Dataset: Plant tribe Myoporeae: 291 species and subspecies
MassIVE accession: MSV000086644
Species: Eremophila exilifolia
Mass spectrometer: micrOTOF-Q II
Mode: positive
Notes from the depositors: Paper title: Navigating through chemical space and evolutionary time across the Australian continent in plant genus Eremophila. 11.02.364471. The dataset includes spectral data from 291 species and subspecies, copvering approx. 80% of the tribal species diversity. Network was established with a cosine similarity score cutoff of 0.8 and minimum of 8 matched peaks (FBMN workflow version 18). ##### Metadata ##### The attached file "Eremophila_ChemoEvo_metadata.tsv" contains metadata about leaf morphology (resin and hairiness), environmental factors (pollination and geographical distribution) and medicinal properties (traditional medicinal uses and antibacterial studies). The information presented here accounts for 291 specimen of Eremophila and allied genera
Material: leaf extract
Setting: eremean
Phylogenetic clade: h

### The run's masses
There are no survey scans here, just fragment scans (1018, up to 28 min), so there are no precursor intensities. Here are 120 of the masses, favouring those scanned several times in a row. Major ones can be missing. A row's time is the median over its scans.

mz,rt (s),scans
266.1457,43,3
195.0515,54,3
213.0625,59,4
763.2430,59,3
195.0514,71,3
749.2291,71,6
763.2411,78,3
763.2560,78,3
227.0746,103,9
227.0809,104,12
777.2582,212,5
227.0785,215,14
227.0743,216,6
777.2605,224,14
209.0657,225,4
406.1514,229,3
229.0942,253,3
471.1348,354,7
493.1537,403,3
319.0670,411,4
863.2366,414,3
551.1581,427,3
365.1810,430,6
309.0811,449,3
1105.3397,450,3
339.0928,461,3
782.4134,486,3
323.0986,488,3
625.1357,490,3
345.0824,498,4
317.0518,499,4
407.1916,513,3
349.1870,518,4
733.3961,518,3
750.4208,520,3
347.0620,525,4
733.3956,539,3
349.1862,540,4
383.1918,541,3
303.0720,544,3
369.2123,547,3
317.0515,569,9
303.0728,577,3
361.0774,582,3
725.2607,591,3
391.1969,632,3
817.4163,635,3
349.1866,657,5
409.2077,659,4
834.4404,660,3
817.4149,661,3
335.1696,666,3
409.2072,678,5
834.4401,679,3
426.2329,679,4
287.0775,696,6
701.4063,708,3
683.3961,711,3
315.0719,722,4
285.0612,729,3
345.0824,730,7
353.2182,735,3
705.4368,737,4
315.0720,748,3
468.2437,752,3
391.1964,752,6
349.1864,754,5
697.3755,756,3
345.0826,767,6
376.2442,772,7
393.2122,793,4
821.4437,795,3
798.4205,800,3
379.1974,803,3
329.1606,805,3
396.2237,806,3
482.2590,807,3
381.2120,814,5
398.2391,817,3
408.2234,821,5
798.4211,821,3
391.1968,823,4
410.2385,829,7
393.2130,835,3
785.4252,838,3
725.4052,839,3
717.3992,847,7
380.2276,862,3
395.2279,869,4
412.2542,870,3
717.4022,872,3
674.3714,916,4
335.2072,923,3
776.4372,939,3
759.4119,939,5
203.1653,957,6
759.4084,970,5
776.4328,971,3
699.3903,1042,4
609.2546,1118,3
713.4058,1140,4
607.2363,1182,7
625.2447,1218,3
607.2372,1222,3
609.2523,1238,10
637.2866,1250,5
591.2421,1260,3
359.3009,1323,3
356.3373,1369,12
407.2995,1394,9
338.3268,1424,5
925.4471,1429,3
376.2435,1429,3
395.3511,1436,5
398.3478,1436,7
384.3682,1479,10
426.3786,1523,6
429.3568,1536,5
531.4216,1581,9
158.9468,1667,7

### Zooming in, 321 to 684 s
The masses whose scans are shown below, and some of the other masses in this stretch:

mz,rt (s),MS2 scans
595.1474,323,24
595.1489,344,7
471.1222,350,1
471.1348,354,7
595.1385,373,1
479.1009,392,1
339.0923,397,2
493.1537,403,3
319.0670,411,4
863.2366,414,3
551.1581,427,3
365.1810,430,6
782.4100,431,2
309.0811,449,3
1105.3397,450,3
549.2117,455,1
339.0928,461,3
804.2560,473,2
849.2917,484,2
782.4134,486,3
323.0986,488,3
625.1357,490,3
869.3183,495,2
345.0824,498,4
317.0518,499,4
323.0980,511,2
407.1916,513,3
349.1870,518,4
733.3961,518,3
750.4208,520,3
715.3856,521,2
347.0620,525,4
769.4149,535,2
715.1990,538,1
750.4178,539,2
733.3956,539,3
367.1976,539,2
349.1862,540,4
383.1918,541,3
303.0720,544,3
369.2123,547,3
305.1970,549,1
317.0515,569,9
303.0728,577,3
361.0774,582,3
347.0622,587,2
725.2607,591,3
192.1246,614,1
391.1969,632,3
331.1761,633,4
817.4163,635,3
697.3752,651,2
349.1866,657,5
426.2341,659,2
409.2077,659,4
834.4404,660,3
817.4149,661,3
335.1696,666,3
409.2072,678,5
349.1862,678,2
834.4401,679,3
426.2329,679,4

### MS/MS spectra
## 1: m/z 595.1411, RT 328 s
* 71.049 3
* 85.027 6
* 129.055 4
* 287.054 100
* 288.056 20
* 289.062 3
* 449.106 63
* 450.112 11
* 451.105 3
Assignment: Likely formula C30H26O13 ([M+H]+, ion C30H27O13+). Estimated probability 0.73. Class: Flavonoids.
Possible structures for C30H26O13 [M+H]+ (probability): Tiliroside, O=C(C=Cc1ccc(O)cc1)OCC1OC(Oc2c(-c3ccc(O)cc3)oc3cc(O)cc(O)c3c2=O)C(O)C(O)C1O: 10% | buddlenoid A, O=C(C=Cc1ccc(O)cc1)OCC1OC(Oc2cc(O)c3c(=O)c(O)c(-c4ccc(O)cc4)oc3c2)C(O)C(O)C1O: 5% | O=C(C=Cc1ccc(O)cc1)OCC1OC(Oc2cc3c(O)cc(=O)cc-3oc2-c2ccc(O)c(O)c2)C(O)C(O)C1O: 4% | 7-O-(4-Hydroxycinnamoyl) astragalin, O=C(C=Cc1ccc(O)cc1)Oc1cc(O)c2c(=O)c(OC3OC(CO)C(O)C(O)C3O)c(-c3ccc(O)cc3)oc2c1: 3% | something else: 78%
Peak formulas, by exact mass: m/z 85.027 C4H5O2+ | m/z 287.054 C15H11O6+

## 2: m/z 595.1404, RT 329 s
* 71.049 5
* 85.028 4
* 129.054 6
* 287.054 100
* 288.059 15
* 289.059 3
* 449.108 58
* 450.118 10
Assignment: Likely formula C30H26O13 ([M+H]+, ion C30H27O13+). Estimated probability 0.73. Class: Flavonoids.
Possible structures for C30H26O13 [M+H]+ (probability): Tiliroside, O=C(C=Cc1ccc(O)cc1)OCC1OC(Oc2c(-c3ccc(O)cc3)oc3cc(O)cc(O)c3c2=O)C(O)C(O)C1O: 10% | buddlenoid A, O=C(C=Cc1ccc(O)cc1)OCC1OC(Oc2cc(O)c3c(=O)c(O)c(-c4ccc(O)cc4)oc3c2)C(O)C(O)C1O: 5% | O=C(C=Cc1ccc(O)cc1)OCC1OC(Oc2cc3c(O)cc(=O)cc-3oc2-c2ccc(O)c(O)c2)C(O)C(O)C1O: 4% | 7-O-(4-Hydroxycinnamoyl) astragalin, O=C(C=Cc1ccc(O)cc1)Oc1cc(O)c2c(=O)c(OC3OC(CO)C(O)C(O)C3O)c(-c3ccc(O)cc3)oc2c1: 3% | something else: 78%
Peak formulas, by exact mass: m/z 71.049 C4H7O+ | m/z 129.054 C6H9O3+ | m/z 287.054 C15H11O6+ | m/z 449.108 C21H21O11+

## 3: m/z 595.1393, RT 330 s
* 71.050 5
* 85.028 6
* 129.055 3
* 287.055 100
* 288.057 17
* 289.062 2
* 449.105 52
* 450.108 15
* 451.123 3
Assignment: Likely formula C30H26O13 ([M+H]+, ion C30H27O13+). Estimated probability 0.73. Class: Flavonoids.
Possible structures for C30H26O13 [M+H]+ (probability): Tiliroside, O=C(C=Cc1ccc(O)cc1)OCC1OC(Oc2c(-c3ccc(O)cc3)oc3cc(O)cc(O)c3c2=O)C(O)C(O)C1O: 10% | buddlenoid A, O=C(C=Cc1ccc(O)cc1)OCC1OC(Oc2cc(O)c3c(=O)c(O)c(-c4ccc(O)cc4)oc3c2)C(O)C(O)C1O: 5% | O=C(C=Cc1ccc(O)cc1)OCC1OC(Oc2cc3c(O)cc(=O)cc-3oc2-c2ccc(O)c(O)c2)C(O)C(O)C1O: 4% | 7-O-(4-Hydroxycinnamoyl) astragalin, O=C(C=Cc1ccc(O)cc1)Oc1cc(O)c2c(=O)c(OC3OC(CO)C(O)C(O)C3O)c(-c3ccc(O)cc3)oc2c1: 3% | something else: 78%
Peak formulas, by exact mass: m/z 71.050 C4H7O+ | m/z 85.028 C4H5O2+ | m/z 287.055 C15H11O6+

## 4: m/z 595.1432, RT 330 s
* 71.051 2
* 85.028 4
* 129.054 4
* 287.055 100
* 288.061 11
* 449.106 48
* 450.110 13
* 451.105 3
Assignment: Likely formula C30H26O13 ([M+H]+, ion C30H27O13+). Estimated probability 0.73. Class: Flavonoids.
Possible structures for C30H26O13 [M+H]+ (probability): Tiliroside, O=C(C=Cc1ccc(O)cc1)OCC1OC(Oc2c(-c3ccc(O)cc3)oc3cc(O)cc(O)c3c2=O)C(O)C(O)C1O: 10% | buddlenoid A, O=C(C=Cc1ccc(O)cc1)OCC1OC(Oc2cc(O)c3c(=O)c(O)c(-c4ccc(O)cc4)oc3c2)C(O)C(O)C1O: 5% | O=C(C=Cc1ccc(O)cc1)OCC1OC(Oc2cc3c(O)cc(=O)cc-3oc2-c2ccc(O)c(O)c2)C(O)C(O)C1O: 4% | 7-O-(4-Hydroxycinnamoyl) astragalin, O=C(C=Cc1ccc(O)cc1)Oc1cc(O)c2c(=O)c(OC3OC(CO)C(O)C(O)C3O)c(-c3ccc(O)cc3)oc2c1: 3% | something else: 78%
Peak formulas, by exact mass: m/z 85.028 C4H5O2+ | m/z 129.054 C6H9O3+ | m/z 287.055 C15H11O6+

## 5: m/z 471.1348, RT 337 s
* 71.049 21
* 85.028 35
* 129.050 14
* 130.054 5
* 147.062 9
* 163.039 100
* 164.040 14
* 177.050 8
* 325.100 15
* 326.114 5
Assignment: Reads as metal adduct ion. Estimated probability 0.58.

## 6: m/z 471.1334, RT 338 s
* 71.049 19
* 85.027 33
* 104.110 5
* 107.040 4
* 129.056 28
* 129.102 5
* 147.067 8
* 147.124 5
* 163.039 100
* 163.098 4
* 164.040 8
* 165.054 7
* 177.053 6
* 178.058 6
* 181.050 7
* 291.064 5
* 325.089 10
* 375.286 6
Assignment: Reads as metal adduct ion. Estimated probability 0.58.

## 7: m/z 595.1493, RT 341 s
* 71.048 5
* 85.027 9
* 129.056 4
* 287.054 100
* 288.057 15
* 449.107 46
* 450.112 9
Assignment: Likely formula C30H26O13 ([M+H]+, ion C30H27O13+). Estimated probability 0.73. Class: Flavonoids.
Possible structures for C30H26O13 [M+H]+ (probability): Tiliroside, O=C(C=Cc1ccc(O)cc1)OCC1OC(Oc2c(-c3ccc(O)cc3)oc3cc(O)cc(O)c3c2=O)C(O)C(O)C1O: 10% | buddlenoid A, O=C(C=Cc1ccc(O)cc1)OCC1OC(Oc2cc(O)c3c(=O)c(O)c(-c4ccc(O)cc4)oc3c2)C(O)C(O)C1O: 5% | O=C(C=Cc1ccc(O)cc1)OCC1OC(Oc2cc3c(O)cc(=O)cc-3oc2-c2ccc(O)c(O)c2)C(O)C(O)C1O: 4% | 7-O-(4-Hydroxycinnamoyl) astragalin, O=C(C=Cc1ccc(O)cc1)Oc1cc(O)c2c(=O)c(OC3OC(CO)C(O)C(O)C3O)c(-c3ccc(O)cc3)oc2c1: 3% | something else: 78%
Peak formulas, by exact mass: m/z 71.048 C4H7O+ | m/z 85.027 C4H5O2+ | m/z 287.054 C15H11O6+

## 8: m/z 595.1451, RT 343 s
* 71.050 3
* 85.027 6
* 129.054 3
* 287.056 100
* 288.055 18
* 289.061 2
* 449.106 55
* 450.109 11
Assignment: Likely formula C30H26O13 ([M+H]+, ion C30H27O13+). Estimated probability 0.73. Class: Flavonoids.
Possible structures for C30H26O13 [M+H]+ (probability): Tiliroside, O=C(C=Cc1ccc(O)cc1)OCC1OC(Oc2c(-c3ccc(O)cc3)oc3cc(O)cc(O)c3c2=O)C(O)C(O)C1O: 10% | buddlenoid A, O=C(C=Cc1ccc(O)cc1)OCC1OC(Oc2cc(O)c3c(=O)c(O)c(-c4ccc(O)cc4)oc3c2)C(O)C(O)C1O: 5% | O=C(C=Cc1ccc(O)cc1)OCC1OC(Oc2cc3c(O)cc(=O)cc-3oc2-c2ccc(O)c(O)c2)C(O)C(O)C1O: 4% | 7-O-(4-Hydroxycinnamoyl) astragalin, O=C(C=Cc1ccc(O)cc1)Oc1cc(O)c2c(=O)c(OC3OC(CO)C(O)C(O)C3O)c(-c3ccc(O)cc3)oc2c1: 3% | something else: 78%
Peak formulas, by exact mass: m/z 85.027 C4H5O2+ | m/z 287.056 C15H11O6+

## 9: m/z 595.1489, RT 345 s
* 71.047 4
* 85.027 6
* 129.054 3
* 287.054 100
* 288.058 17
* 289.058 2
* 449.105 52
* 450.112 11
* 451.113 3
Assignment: Likely formula C30H26O13 ([M+H]+, ion C30H27O13+). Estimated probability 0.73. Class: Flavonoids.
Possible structures for C30H26O13 [M+H]+ (probability): Tiliroside, O=C(C=Cc1ccc(O)cc1)OCC1OC(Oc2c(-c3ccc(O)cc3)oc3cc(O)cc(O)c3c2=O)C(O)C(O)C1O: 10% | buddlenoid A, O=C(C=Cc1ccc(O)cc1)OCC1OC(Oc2cc(O)c3c(=O)c(O)c(-c4ccc(O)cc4)oc3c2)C(O)C(O)C1O: 5% | O=C(C=Cc1ccc(O)cc1)OCC1OC(Oc2cc3c(O)cc(=O)cc-3oc2-c2ccc(O)c(O)c2)C(O)C(O)C1O: 4% | 7-O-(4-Hydroxycinnamoyl) astragalin, O=C(C=Cc1ccc(O)cc1)Oc1cc(O)c2c(=O)c(OC3OC(CO)C(O)C(O)C3O)c(-c3ccc(O)cc3)oc2c1: 3% | something else: 78%
Peak formulas, by exact mass: m/z 85.027 C4H5O2+ | m/z 287.054 C15H11O6+

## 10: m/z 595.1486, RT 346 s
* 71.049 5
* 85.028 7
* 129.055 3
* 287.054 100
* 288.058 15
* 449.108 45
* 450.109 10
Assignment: Likely formula C30H26O13 ([M+H]+, ion C30H27O13+). Estimated probability 0.73. Class: Flavonoids.
Possible structures for C30H26O13 [M+H]+ (probability): Tiliroside, O=C(C=Cc1ccc(O)cc1)OCC1OC(Oc2c(-c3ccc(O)cc3)oc3cc(O)cc(O)c3c2=O)C(O)C(O)C1O: 10% | buddlenoid A, O=C(C=Cc1ccc(O)cc1)OCC1OC(Oc2cc(O)c3c(=O)c(O)c(-c4ccc(O)cc4)oc3c2)C(O)C(O)C1O: 5% | O=C(C=Cc1ccc(O)cc1)OCC1OC(Oc2cc3c(O)cc(=O)cc-3oc2-c2ccc(O)c(O)c2)C(O)C(O)C1O: 4% | 7-O-(4-Hydroxycinnamoyl) astragalin, O=C(C=Cc1ccc(O)cc1)Oc1cc(O)c2c(=O)c(OC3OC(CO)C(O)C(O)C3O)c(-c3ccc(O)cc3)oc2c1: 3% | something else: 78%
Peak formulas, by exact mass: m/z 71.049 C4H7O+ | m/z 85.028 C4H5O2+ | m/z 287.054 C15H11O6+ | m/z 449.108 C21H21O11+

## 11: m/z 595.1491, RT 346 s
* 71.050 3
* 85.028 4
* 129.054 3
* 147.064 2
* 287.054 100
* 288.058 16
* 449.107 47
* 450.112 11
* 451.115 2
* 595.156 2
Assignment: Likely formula C30H26O13 ([M+H]+, ion C30H27O13+). Estimated probability 0.73. Class: Flavonoids.
Possible structures for C30H26O13 [M+H]+ (probability): Tiliroside, O=C(C=Cc1ccc(O)cc1)OCC1OC(Oc2c(-c3ccc(O)cc3)oc3cc(O)cc(O)c3c2=O)C(O)C(O)C1O: 10% | buddlenoid A, O=C(C=Cc1ccc(O)cc1)OCC1OC(Oc2cc(O)c3c(=O)c(O)c(-c4ccc(O)cc4)oc3c2)C(O)C(O)C1O: 5% | O=C(C=Cc1ccc(O)cc1)OCC1OC(Oc2cc3c(O)cc(=O)cc-3oc2-c2ccc(O)c(O)c2)C(O)C(O)C1O: 4% | 7-O-(4-Hydroxycinnamoyl) astragalin, O=C(C=Cc1ccc(O)cc1)Oc1cc(O)c2c(=O)c(OC3OC(CO)C(O)C(O)C3O)c(-c3ccc(O)cc3)oc2c1: 3% | something else: 78%
Peak formulas, by exact mass: m/z 85.028 C4H5O2+ | m/z 287.054 C15H11O6+

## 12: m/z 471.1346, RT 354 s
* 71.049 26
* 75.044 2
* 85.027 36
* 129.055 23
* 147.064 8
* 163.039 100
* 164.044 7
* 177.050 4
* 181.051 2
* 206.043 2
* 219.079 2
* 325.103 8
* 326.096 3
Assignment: Reads as metal adduct ion. Estimated probability 0.58.

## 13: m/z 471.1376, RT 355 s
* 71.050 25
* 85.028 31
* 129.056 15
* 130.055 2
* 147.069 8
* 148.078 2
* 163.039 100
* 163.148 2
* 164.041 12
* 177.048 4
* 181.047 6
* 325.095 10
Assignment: Reads as metal adduct ion. Estimated probability 0.58.

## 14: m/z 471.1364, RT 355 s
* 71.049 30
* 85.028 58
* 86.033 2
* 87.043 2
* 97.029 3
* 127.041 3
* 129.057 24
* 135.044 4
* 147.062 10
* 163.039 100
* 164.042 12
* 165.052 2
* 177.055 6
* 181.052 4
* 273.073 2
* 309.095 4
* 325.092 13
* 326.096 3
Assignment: Reads as metal adduct ion. Estimated probability 0.58.

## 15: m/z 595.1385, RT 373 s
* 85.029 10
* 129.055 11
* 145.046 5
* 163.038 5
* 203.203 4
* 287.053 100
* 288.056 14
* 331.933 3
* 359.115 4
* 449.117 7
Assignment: The ion is C30H27O13+. Estimated probability 0.99. Class: Flavonoids.
Possible structures for C30H26O13 [M+H]+ (probability): Tiliroside, O=C(C=Cc1ccc(O)cc1)OCC1OC(Oc2c(-c3ccc(O)cc3)oc3cc(O)cc(O)c3c2=O)C(O)C(O)C1O: 10% | buddlenoid A, O=C(C=Cc1ccc(O)cc1)OCC1OC(Oc2cc(O)c3c(=O)c(O)c(-c4ccc(O)cc4)oc3c2)C(O)C(O)C1O: 5% | O=C(C=Cc1ccc(O)cc1)OCC1OC(Oc2cc3c(O)cc(=O)cc-3oc2-c2ccc(O)c(O)c2)C(O)C(O)C1O: 4% | 7-O-(4-Hydroxycinnamoyl) astragalin, O=C(C=Cc1ccc(O)cc1)Oc1cc(O)c2c(=O)c(OC3OC(CO)C(O)C(O)C3O)c(-c3ccc(O)cc3)oc2c1: 3% | something else: 78%
Peak formulas, by exact mass: m/z 85.029 C4H5O2+ | m/z 129.055 C6H9O3+ | m/z 163.038 C9H7O3+ | m/z 287.053 C15H11O6+ | m/z 449.117 C25H21O8+

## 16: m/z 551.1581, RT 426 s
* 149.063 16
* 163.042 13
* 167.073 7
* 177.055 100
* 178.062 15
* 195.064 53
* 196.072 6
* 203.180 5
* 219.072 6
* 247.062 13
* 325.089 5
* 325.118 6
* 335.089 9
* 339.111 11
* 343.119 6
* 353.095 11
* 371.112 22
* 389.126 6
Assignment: Best ion formula, uncertain: C22H31O16+. This ion alone may not settle the call. Estimated probability 0.78.
Peak formulas, by exact mass: m/z 177.055 C10H9O3+ | m/z 195.064 C10H11O4+ | m/z 203.180 C15H23+ | m/z 247.062 C13H11O5+ | m/z 325.089 C15H17O8+ | m/z 339.111 C16H19O8+ | m/z 343.119 C19H19O6+ | m/z 353.095 C9H21O14+ | m/z 371.112 C20H19O7+

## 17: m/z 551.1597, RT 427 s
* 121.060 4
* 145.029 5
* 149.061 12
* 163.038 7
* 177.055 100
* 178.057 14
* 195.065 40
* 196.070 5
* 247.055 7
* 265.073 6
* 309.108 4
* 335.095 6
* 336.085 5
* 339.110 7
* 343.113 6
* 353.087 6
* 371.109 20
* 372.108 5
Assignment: Best ion formula, uncertain: C22H31O16+. This ion alone may not settle the call. Estimated probability 0.72.
Peak formulas, by exact mass: m/z 145.029 C9H5O2+ | m/z 163.038 C9H7O3+ | m/z 177.055 C10H9O3+ | m/z 195.065 C10H11O4+ | m/z 265.073 C13H13O6+ | m/z 309.108 C19H17O4+ | m/z 335.095 C13H19O10+ | m/z 339.110 C16H19O8+ | m/z 343.113 C19H19O6+ | m/z 353.087 C16H17O9+ | m/z 371.109 C20H19O7+

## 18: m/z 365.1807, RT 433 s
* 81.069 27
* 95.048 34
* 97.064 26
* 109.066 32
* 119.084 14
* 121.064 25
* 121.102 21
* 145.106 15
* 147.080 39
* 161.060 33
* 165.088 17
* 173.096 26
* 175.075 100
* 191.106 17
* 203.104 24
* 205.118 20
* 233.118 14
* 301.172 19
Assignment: Best ion formula, uncertain: C16H29O9+. A better scan would help confirm this. Estimated probability 0.75.
Peak formulas, by exact mass: m/z 81.069 C6H9+ | m/z 95.048 C6H7O+ | m/z 97.064 C6H9O+ | m/z 109.066 C7H9O+ | m/z 119.084 C9H11+ | m/z 121.064 C8H9O+ | m/z 121.102 C9H13+ | m/z 147.080 C10H11O+ | m/z 161.060 C10H9O2+ | m/z 173.096 C12H13O+ | m/z 175.075 C11H11O2+ | m/z 191.106 C12H15O2+ | m/z 203.104 C13H15O2+ | m/z 233.118 C14H17O3+

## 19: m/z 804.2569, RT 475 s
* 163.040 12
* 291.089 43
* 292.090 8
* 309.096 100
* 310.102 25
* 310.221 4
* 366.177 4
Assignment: Best ion formula, uncertain: C34H46NO21+. Estimated probability 0.78.
Peak formulas, by exact mass: m/z 163.040 C9H7O3+ | m/z 309.096 C15H17O7+

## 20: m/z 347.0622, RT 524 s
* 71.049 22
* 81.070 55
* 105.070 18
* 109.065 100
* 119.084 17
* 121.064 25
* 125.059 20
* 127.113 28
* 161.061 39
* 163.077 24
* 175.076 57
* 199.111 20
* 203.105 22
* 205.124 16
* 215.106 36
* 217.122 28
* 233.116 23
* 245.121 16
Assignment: Reads as metal adduct ion. A better scan would help confirm this. Estimated probability 0.61.

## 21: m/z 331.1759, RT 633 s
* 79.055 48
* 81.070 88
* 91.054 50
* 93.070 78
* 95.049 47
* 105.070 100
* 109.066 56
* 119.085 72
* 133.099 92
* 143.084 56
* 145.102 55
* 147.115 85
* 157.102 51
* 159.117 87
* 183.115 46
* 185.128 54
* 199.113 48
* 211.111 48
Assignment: Best ion formula, uncertain: C16H27O7+. The call may need more than this one scan. Estimated probability 0.55.
Peak formulas, by exact mass: m/z 79.055 C6H7+ | m/z 81.070 C6H9+ | m/z 91.054 C7H7+ | m/z 93.070 C7H9+ | m/z 95.049 C6H7O+ | m/z 105.070 C8H9+ | m/z 109.066 C7H9O+ | m/z 119.085 C9H11+ | m/z 133.099 C10H13+ | m/z 143.084 C11H11+ | m/z 145.102 C11H13+ | m/z 157.102 C12H13+ | m/z 159.117 C12H15+ | m/z 183.115 C14H15+ | m/z 199.113 C14H15O+ | m/z 211.111 C15H15O+

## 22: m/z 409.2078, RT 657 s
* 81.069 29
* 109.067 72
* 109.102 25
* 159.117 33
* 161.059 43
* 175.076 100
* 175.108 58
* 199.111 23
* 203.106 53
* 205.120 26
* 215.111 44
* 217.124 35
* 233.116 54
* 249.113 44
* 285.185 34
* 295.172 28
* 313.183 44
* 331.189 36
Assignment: Reads as calcium adduct ion (CaC17H37O8+). Estimated probability 0.56.

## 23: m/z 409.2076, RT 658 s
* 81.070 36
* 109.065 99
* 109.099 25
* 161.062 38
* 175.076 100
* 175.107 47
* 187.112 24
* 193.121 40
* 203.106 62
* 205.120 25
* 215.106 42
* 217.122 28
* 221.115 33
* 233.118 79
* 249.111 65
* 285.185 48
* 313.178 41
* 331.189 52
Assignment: Reads as calcium adduct ion (CaC17H37O8+). Estimated probability 0.56.

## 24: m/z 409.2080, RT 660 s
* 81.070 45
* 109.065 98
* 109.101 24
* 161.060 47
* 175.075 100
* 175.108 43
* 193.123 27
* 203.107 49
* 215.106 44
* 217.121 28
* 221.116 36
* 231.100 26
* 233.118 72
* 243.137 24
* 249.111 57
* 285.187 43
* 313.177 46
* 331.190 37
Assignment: Reads as calcium adduct ion (CaC17H37O8+). Estimated probability 0.56.

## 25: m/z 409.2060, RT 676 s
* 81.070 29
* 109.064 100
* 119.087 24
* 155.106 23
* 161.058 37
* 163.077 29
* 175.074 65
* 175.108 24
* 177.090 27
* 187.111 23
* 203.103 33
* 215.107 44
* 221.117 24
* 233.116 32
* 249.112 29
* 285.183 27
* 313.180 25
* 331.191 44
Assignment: Reads as calcium adduct ion (CaC17H37O8+). Estimated probability 0.56.

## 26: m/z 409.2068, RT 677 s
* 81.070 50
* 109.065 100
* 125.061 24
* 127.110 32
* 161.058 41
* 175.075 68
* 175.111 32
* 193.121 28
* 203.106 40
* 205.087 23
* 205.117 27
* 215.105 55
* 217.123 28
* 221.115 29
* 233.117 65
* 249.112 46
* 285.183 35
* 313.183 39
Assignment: Reads as calcium adduct ion (CaC17H37O8+). Estimated probability 0.56.

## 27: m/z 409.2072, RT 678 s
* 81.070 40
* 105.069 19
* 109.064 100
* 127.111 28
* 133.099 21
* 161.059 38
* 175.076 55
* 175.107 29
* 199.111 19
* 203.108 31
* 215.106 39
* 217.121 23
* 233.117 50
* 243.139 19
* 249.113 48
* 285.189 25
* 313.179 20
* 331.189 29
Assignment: Reads as calcium adduct ion (CaC17H37O8+). Estimated probability 0.56.

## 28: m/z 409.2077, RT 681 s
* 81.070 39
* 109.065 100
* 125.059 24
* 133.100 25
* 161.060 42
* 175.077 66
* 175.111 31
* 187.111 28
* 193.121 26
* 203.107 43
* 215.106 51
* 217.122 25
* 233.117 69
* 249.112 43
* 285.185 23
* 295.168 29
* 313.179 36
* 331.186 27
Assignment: Reads as calcium adduct ion (CaC17H37O8+). Estimated probability 0.56.

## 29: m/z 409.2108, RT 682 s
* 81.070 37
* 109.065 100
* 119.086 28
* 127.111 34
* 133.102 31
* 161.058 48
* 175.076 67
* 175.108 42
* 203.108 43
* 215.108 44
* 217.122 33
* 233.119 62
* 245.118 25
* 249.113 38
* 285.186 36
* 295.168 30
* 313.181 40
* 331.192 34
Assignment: Reads as calcium adduct ion (CaC17H37O8+). Estimated probability 0.56.

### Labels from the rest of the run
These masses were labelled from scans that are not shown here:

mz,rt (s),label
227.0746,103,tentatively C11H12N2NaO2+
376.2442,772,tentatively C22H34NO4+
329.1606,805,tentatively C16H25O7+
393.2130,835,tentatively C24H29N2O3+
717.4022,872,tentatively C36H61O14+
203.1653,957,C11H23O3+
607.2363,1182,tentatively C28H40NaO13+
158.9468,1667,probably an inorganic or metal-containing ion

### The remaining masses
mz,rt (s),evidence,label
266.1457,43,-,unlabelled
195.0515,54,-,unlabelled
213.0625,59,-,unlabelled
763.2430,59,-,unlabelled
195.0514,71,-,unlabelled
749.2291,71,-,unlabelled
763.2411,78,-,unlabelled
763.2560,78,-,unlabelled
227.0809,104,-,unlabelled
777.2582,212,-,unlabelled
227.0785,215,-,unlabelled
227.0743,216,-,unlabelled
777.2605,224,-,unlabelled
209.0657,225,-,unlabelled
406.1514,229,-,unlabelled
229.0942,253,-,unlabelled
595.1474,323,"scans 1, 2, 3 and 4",probably C30H26O13 [M+H]+
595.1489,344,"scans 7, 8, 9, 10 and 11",probably C30H26O13 [M+H]+
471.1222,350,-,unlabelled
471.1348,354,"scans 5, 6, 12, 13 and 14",probably a metal adduct ion
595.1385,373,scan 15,C30H27O13+
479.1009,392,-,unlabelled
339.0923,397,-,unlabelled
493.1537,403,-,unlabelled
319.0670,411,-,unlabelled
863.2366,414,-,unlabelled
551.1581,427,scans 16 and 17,tentatively C22H31O16+
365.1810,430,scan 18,tentatively C16H29O9+
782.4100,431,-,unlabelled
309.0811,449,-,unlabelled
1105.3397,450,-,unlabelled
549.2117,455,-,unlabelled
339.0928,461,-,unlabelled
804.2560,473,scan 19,tentatively C34H46NO21+
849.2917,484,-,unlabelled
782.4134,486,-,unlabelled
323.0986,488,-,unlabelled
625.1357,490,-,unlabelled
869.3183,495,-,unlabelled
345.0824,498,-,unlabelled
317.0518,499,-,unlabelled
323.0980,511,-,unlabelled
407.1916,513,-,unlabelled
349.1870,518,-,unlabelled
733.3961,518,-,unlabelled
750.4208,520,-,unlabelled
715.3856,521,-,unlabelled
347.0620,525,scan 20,probably a metal adduct ion
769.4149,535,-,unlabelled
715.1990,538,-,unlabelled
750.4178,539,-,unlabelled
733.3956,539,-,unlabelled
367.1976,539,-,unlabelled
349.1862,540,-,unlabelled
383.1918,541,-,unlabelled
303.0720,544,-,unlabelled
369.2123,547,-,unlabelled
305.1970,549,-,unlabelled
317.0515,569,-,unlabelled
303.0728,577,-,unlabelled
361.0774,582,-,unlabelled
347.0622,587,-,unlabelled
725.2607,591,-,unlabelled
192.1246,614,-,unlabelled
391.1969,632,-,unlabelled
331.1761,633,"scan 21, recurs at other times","tentatively C16H27O7+ (perhaps background, or a peak's tail)"
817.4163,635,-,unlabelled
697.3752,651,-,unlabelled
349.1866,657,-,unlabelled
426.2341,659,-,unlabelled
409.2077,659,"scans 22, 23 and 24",probably a calcium adduct ion
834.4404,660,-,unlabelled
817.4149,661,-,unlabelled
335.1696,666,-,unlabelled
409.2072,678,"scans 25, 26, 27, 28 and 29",probably a calcium adduct ion
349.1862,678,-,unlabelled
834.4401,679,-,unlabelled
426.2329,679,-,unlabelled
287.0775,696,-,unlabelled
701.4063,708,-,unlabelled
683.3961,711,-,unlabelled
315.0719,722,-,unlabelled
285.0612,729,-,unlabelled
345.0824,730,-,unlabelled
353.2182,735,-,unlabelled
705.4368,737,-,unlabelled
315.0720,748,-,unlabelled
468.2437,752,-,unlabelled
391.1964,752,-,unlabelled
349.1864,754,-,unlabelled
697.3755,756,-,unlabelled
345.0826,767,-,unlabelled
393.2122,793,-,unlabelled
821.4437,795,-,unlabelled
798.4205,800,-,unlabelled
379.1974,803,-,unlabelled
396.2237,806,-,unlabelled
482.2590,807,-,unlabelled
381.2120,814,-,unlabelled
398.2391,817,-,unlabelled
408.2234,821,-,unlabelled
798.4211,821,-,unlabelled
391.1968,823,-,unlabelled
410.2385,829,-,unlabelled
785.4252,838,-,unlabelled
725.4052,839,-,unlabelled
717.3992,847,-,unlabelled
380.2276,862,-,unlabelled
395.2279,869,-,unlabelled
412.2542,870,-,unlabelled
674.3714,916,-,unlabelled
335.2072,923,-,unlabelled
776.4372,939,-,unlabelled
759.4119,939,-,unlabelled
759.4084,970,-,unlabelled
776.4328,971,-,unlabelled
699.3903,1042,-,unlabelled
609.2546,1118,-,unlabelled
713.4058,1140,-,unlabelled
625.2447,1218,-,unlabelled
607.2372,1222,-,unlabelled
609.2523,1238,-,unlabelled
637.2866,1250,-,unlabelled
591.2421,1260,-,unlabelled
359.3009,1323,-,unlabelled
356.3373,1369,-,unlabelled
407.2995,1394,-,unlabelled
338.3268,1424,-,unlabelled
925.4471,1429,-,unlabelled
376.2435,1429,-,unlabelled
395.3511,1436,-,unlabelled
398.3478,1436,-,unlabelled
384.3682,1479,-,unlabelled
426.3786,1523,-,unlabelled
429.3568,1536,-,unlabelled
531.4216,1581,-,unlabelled